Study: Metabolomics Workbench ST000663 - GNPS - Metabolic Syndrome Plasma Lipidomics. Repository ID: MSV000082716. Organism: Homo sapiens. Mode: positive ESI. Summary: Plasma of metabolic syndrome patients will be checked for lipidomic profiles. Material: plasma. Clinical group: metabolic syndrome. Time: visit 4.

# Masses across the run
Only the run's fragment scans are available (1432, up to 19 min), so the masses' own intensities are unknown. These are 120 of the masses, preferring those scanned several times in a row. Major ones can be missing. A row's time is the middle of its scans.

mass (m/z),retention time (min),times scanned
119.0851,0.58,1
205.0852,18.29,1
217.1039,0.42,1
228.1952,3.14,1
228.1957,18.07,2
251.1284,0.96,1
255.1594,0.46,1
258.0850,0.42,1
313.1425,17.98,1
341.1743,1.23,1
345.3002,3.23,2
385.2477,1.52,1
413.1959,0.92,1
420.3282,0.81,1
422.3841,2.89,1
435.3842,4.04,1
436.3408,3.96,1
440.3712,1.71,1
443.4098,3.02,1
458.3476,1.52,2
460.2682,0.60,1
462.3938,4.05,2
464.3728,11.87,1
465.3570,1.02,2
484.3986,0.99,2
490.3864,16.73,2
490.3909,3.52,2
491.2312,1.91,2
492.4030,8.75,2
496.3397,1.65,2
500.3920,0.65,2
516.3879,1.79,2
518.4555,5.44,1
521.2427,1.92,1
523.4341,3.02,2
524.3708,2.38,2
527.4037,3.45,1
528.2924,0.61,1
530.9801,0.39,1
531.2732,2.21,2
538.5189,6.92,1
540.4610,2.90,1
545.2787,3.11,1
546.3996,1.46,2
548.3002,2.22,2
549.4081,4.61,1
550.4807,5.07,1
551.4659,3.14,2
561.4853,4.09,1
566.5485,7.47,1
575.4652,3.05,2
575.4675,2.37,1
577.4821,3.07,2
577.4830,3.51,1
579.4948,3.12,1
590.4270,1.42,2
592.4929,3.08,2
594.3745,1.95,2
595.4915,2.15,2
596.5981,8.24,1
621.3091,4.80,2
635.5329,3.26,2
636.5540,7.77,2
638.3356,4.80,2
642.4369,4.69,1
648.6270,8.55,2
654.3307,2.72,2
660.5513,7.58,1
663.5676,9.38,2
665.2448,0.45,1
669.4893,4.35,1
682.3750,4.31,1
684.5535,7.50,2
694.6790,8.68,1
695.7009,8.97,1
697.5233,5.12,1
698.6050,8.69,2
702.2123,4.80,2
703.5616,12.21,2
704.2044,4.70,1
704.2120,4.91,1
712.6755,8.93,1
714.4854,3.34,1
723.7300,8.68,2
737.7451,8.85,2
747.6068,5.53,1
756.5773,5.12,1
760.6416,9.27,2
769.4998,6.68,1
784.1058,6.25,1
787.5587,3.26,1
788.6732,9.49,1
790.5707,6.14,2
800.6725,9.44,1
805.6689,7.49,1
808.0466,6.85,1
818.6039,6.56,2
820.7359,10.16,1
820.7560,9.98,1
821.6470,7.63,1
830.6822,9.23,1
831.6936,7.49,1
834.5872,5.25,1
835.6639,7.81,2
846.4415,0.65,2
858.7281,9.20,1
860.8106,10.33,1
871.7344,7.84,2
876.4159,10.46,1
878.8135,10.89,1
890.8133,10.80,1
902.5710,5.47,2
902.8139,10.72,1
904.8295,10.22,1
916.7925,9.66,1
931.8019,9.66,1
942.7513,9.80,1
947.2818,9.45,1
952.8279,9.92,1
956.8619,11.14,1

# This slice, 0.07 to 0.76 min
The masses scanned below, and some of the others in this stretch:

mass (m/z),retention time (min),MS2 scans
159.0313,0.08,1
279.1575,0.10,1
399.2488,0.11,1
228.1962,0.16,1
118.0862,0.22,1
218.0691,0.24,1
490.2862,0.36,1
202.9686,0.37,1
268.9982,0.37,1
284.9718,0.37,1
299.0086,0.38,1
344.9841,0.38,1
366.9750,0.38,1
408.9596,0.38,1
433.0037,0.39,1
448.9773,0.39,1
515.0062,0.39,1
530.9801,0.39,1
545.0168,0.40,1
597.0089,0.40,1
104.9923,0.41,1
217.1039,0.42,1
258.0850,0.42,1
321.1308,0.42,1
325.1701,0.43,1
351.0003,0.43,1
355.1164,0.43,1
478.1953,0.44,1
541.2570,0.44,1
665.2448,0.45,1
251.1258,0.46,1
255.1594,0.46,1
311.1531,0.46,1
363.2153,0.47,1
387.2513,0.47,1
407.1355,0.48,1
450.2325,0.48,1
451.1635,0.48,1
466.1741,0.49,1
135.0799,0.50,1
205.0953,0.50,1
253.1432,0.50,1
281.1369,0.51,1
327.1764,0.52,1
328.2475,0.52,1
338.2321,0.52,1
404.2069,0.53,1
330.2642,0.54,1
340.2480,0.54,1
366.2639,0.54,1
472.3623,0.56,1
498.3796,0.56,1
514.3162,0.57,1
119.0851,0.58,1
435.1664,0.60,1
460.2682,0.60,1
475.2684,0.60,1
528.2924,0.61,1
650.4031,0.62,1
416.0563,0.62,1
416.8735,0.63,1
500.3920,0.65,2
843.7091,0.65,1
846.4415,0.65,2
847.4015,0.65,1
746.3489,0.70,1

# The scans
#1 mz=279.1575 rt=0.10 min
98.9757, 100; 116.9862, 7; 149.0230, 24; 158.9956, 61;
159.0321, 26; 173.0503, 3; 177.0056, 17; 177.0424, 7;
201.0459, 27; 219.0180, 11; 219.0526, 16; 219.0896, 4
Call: Likely calcium adduct ion: CaC10H27N2O4+.

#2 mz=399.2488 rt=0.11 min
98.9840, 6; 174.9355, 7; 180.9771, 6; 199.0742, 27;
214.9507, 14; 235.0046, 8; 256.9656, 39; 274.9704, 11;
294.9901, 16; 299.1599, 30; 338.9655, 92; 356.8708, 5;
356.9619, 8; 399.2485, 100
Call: Tentative composition C18H40O7P+. Some main peaks are unassigned, so the spectrum may be mixed.

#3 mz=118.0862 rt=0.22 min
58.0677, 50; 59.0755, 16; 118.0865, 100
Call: The ion is C5H12NO2+.

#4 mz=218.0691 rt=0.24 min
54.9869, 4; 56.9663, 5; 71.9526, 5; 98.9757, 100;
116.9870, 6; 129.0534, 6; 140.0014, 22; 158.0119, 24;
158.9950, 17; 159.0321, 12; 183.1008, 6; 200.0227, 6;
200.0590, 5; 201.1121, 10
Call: Likely calcium adduct ion: CaC7H16NO4+.

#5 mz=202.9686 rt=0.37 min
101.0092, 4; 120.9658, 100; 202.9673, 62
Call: Likely salt cluster ion: C4H6O4Na2K+. This scan alone may not settle the call.

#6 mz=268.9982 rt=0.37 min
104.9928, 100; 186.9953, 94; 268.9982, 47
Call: Likely salt cluster ion: C6H9O6Na4+.

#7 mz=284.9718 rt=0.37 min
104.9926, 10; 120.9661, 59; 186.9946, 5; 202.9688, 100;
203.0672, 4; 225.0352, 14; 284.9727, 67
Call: Reads as inorganic or metal-containing ion.

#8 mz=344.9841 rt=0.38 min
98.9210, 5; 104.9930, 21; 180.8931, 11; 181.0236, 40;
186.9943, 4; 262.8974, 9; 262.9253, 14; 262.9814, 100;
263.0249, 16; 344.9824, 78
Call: Reads as inorganic or metal-containing ion.

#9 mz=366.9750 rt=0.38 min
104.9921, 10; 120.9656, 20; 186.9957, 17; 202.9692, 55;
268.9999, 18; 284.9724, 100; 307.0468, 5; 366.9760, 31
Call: Reads as inorganic or metal-containing ion.

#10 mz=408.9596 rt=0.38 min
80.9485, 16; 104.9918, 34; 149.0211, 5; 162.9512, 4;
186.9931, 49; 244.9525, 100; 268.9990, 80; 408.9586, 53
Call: Likely salt cluster ion: C8H12O8ClNa6+.

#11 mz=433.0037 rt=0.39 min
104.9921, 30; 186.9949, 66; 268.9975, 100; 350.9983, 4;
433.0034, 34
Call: Likely salt cluster ion: C10H15O10Na6+.

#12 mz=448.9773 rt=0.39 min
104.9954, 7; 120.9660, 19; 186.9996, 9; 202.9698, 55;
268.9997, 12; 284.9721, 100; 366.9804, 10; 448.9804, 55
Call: Reads as inorganic or metal-containing ion.

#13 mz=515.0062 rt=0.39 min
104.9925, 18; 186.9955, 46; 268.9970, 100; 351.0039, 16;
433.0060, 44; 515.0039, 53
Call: Likely salt cluster ion: C12H18O12Na7+.

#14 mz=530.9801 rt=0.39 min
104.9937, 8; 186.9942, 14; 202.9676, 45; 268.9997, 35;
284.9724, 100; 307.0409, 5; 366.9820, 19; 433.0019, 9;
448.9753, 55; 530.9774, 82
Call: Reads as inorganic or metal-containing ion.

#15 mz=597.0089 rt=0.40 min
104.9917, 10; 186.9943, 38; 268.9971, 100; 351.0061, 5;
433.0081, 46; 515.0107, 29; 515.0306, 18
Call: Likely salt cluster ion: C14H21O14Na8+.

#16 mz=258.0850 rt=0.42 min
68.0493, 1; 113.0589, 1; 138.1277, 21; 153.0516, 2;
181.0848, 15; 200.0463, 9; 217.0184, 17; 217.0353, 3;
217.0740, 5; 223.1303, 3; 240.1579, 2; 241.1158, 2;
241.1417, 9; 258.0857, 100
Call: Tentative composition C9H18NNaO4P+. This ion alone may not settle the call.

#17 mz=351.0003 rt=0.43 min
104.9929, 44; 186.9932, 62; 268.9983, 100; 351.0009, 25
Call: Likely salt cluster ion: C8H12O8Na5+.

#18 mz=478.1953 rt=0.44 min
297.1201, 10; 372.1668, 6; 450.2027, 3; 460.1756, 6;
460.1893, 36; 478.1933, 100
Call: The ion is C26H28N3O6+. This scan alone may not settle the call.

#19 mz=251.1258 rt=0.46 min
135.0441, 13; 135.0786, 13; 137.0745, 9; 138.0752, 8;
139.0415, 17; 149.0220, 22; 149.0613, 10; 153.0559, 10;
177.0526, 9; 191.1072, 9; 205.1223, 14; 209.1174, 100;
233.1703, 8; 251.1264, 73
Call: Losses from the precursor: CH2O2 to 205.1223. The ion is C14H19O4+. This scan alone may not settle the call.
Chance of each structure:
- 0.22 CCCCCc1oc(CCC(=O)O)c(C(=O)O)c1C as [M+H-H2O]+
- 0.03 CC(=O)Oc1c(C)c(C)c2c(c1C)CCC(O)O2 as [M+H]+
- 0.75 something else

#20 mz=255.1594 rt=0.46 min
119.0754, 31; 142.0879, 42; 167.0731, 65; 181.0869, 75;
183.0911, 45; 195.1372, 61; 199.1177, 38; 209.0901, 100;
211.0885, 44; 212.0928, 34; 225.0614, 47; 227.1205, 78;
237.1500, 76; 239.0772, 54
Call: Losses from the precursor: H2O to 237.1500. Tentative composition C14H23O4+. Possibly formed in the source.

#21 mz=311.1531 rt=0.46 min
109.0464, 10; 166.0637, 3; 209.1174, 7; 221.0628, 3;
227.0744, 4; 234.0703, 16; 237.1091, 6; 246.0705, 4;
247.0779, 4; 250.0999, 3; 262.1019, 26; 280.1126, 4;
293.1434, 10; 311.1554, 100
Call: Losses from the precursor: H2O to 293.1434, CH5N to 280.1126. Likely N-desmethyl-citalopram, CNCCCC1(c2ccc(F)cc2)OCc2cc(C#N)ccc21 (C19H19FN2O, [M+H]+).
Chance of each structure for C19H19FN2O [M+H]+:
- 0.81 N-desmethyl-citalopram, CNCCCC1(c2ccc(F)cc2)OCc2cc(C#N)ccc21
- 0.14 [C-]#[N+]c1ccc2c(c1)COC2(CCCNC)c1ccc(F)cc1
- 0.05 something else

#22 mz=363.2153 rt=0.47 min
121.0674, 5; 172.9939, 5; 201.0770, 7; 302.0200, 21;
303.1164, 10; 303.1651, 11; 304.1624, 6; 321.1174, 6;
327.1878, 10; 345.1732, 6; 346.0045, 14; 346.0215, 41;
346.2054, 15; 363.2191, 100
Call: Tentative composition C21H31O5+. This scan alone may not settle the call.

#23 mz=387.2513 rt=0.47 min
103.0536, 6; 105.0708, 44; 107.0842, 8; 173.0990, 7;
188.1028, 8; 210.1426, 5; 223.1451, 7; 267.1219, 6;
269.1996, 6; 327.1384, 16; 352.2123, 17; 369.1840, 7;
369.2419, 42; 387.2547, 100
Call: Losses from the precursor: H2O to 369.2419. Peaks explained: 369.2419 C24H33O3+, 105.0708 C8H9+. Likely formula C24H34O4 ([M+H]+, ion C24H35O4+).

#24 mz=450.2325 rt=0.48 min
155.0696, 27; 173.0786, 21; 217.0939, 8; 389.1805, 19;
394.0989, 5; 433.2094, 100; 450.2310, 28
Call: Losses from the precursor: NH3 to 433.2094. Assigned product ions: 433.2094 C20H33O10+, 155.0696 C8H11O3+. Likely 1,4,7,14,17,20-hexaoxacyclohexacosane-8,13,21,26-tetrone, O=C1CCCCC(=O)OCCOCCOC(=O)CCCCC(=O)OCCOCCO1 (C20H32O10, [M+NH4]+).
Chance of each structure for C20H32O10 [M+NH4]+:
- 0.73 1,4,7,14,17,20-hexaoxacyclohexacosane-8,13,21,26-tetrone, O=C1CCCCC(=O)OCCOCCOC(=O)CCCCC(=O)OCCOCCO1
- 0.27 something else

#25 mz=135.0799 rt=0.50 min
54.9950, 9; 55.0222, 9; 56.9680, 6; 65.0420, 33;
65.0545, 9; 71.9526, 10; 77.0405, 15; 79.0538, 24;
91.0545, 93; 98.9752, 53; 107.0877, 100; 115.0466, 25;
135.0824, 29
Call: Tentative composition C9H11O+. Possibly formed in the source.

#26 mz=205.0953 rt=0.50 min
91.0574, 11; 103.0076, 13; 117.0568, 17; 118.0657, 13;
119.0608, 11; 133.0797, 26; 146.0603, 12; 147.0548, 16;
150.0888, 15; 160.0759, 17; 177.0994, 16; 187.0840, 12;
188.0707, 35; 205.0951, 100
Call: Unknown.

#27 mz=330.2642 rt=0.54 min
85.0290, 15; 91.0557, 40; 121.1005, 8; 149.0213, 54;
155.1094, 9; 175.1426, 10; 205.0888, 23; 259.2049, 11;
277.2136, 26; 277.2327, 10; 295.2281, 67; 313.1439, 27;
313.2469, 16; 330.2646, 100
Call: Losses from the precursor: H2O + NH3 to 295.2281. By mass alone: 121.1005 C9H13+, 85.0290 C4H5O2+.

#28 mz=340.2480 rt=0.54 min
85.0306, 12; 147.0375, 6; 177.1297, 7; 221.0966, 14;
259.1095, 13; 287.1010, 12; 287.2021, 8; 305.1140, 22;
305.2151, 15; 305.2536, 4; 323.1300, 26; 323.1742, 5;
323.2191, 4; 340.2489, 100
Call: Tentative composition C19H34NO4+.

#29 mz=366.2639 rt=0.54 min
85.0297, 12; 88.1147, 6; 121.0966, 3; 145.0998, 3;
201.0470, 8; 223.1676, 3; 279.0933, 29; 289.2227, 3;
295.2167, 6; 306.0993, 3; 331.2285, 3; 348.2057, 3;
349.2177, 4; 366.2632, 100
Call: Losses from the precursor: H2O + NH3 to 331.2285. By mass alone: 121.0966 C4H13N2O2+.

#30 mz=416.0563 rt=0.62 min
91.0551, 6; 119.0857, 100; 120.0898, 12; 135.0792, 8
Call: By mass alone: 119.0857 C9H11+, 91.0551 C7H7+.

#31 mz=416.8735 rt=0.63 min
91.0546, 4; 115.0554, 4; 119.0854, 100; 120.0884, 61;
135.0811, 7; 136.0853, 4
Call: By mass alone: 135.0811 C9H11O+, 119.0854 C9H11+.

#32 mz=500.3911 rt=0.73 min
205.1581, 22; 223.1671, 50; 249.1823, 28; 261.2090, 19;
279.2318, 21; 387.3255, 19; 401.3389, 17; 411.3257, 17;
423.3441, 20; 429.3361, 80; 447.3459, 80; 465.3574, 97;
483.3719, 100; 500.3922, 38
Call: Losses from the precursor: H2O + NH3 to 465.3574. Tentative composition C28H54NO6+.

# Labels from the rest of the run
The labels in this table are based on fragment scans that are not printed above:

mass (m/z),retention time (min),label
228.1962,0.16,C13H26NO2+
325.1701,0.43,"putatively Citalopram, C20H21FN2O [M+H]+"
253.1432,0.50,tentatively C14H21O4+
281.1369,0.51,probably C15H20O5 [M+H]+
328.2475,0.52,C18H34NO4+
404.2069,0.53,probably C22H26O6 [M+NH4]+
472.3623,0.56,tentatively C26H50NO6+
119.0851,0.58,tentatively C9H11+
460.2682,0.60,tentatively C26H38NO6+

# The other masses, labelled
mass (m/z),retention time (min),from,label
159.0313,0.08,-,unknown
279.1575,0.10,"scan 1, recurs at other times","probably a calcium adduct ion (perhaps background, or a peak's tail)"
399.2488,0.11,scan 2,tentatively C18H40O7P+ (the spectrum may be mixed)
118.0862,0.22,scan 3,probably C5H12NO2+
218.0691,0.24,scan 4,probably a calcium adduct ion
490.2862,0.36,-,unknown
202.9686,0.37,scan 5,probably a salt cluster ion
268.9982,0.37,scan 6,probably a salt cluster ion
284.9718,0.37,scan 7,probably an inorganic or metal-containing ion
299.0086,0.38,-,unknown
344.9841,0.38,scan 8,probably an inorganic or metal-containing ion
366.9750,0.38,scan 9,probably an inorganic or metal-containing ion
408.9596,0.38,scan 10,probably a salt cluster ion
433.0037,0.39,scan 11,probably a salt cluster ion
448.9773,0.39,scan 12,probably an inorganic or metal-containing ion
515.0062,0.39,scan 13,probably a salt cluster ion
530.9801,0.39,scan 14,probably an inorganic or metal-containing ion
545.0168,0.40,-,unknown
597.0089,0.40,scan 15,probably a salt cluster ion
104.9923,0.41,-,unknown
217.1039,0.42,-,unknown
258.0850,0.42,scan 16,tentatively C9H18NNaO4P+
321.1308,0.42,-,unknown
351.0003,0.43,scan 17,probably a salt cluster ion
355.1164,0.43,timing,probably [M+2Na-H]+ of the molecule that gives 311.1531 (likely N-desmethyl-citalopram)
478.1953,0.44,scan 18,probably C26H28N3O6+
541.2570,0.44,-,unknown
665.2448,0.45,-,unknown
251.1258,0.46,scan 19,probably C14H19O4+
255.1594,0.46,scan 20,tentatively C14H23O4+
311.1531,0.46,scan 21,"likely N-desmethyl-citalopram, C19H19FN2O [M+H]+"
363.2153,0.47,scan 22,tentatively C21H31O5+
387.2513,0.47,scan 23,probably C24H34O4 [M+H]+
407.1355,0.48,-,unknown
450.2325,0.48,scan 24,"likely 1,4,7,14,17,20-hexaoxacyclohexacosane-8,13,21,26-tetrone, C20H32O10 [M+NH4]+, usually a lab contaminant"
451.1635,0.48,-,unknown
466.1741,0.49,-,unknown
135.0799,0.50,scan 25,tentatively C9H11O+
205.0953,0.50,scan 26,unknown
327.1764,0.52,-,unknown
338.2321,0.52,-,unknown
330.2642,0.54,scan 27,unknown
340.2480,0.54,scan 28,tentatively C19H34NO4+
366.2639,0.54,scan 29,unknown
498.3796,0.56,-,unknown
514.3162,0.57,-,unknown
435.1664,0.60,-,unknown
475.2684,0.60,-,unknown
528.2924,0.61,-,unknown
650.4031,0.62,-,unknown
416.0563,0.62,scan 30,unknown
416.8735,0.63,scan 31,unknown
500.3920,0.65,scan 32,tentatively C28H54NO6+
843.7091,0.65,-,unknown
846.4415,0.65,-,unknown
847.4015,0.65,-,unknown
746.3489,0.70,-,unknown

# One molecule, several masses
- At 0.46 min, 2 masses probably come from one molecule, likely N-desmethyl-citalopram (C19H19FN2O): 311.1531 [M+H]+ and 355.1164 [M+2Na-H]+.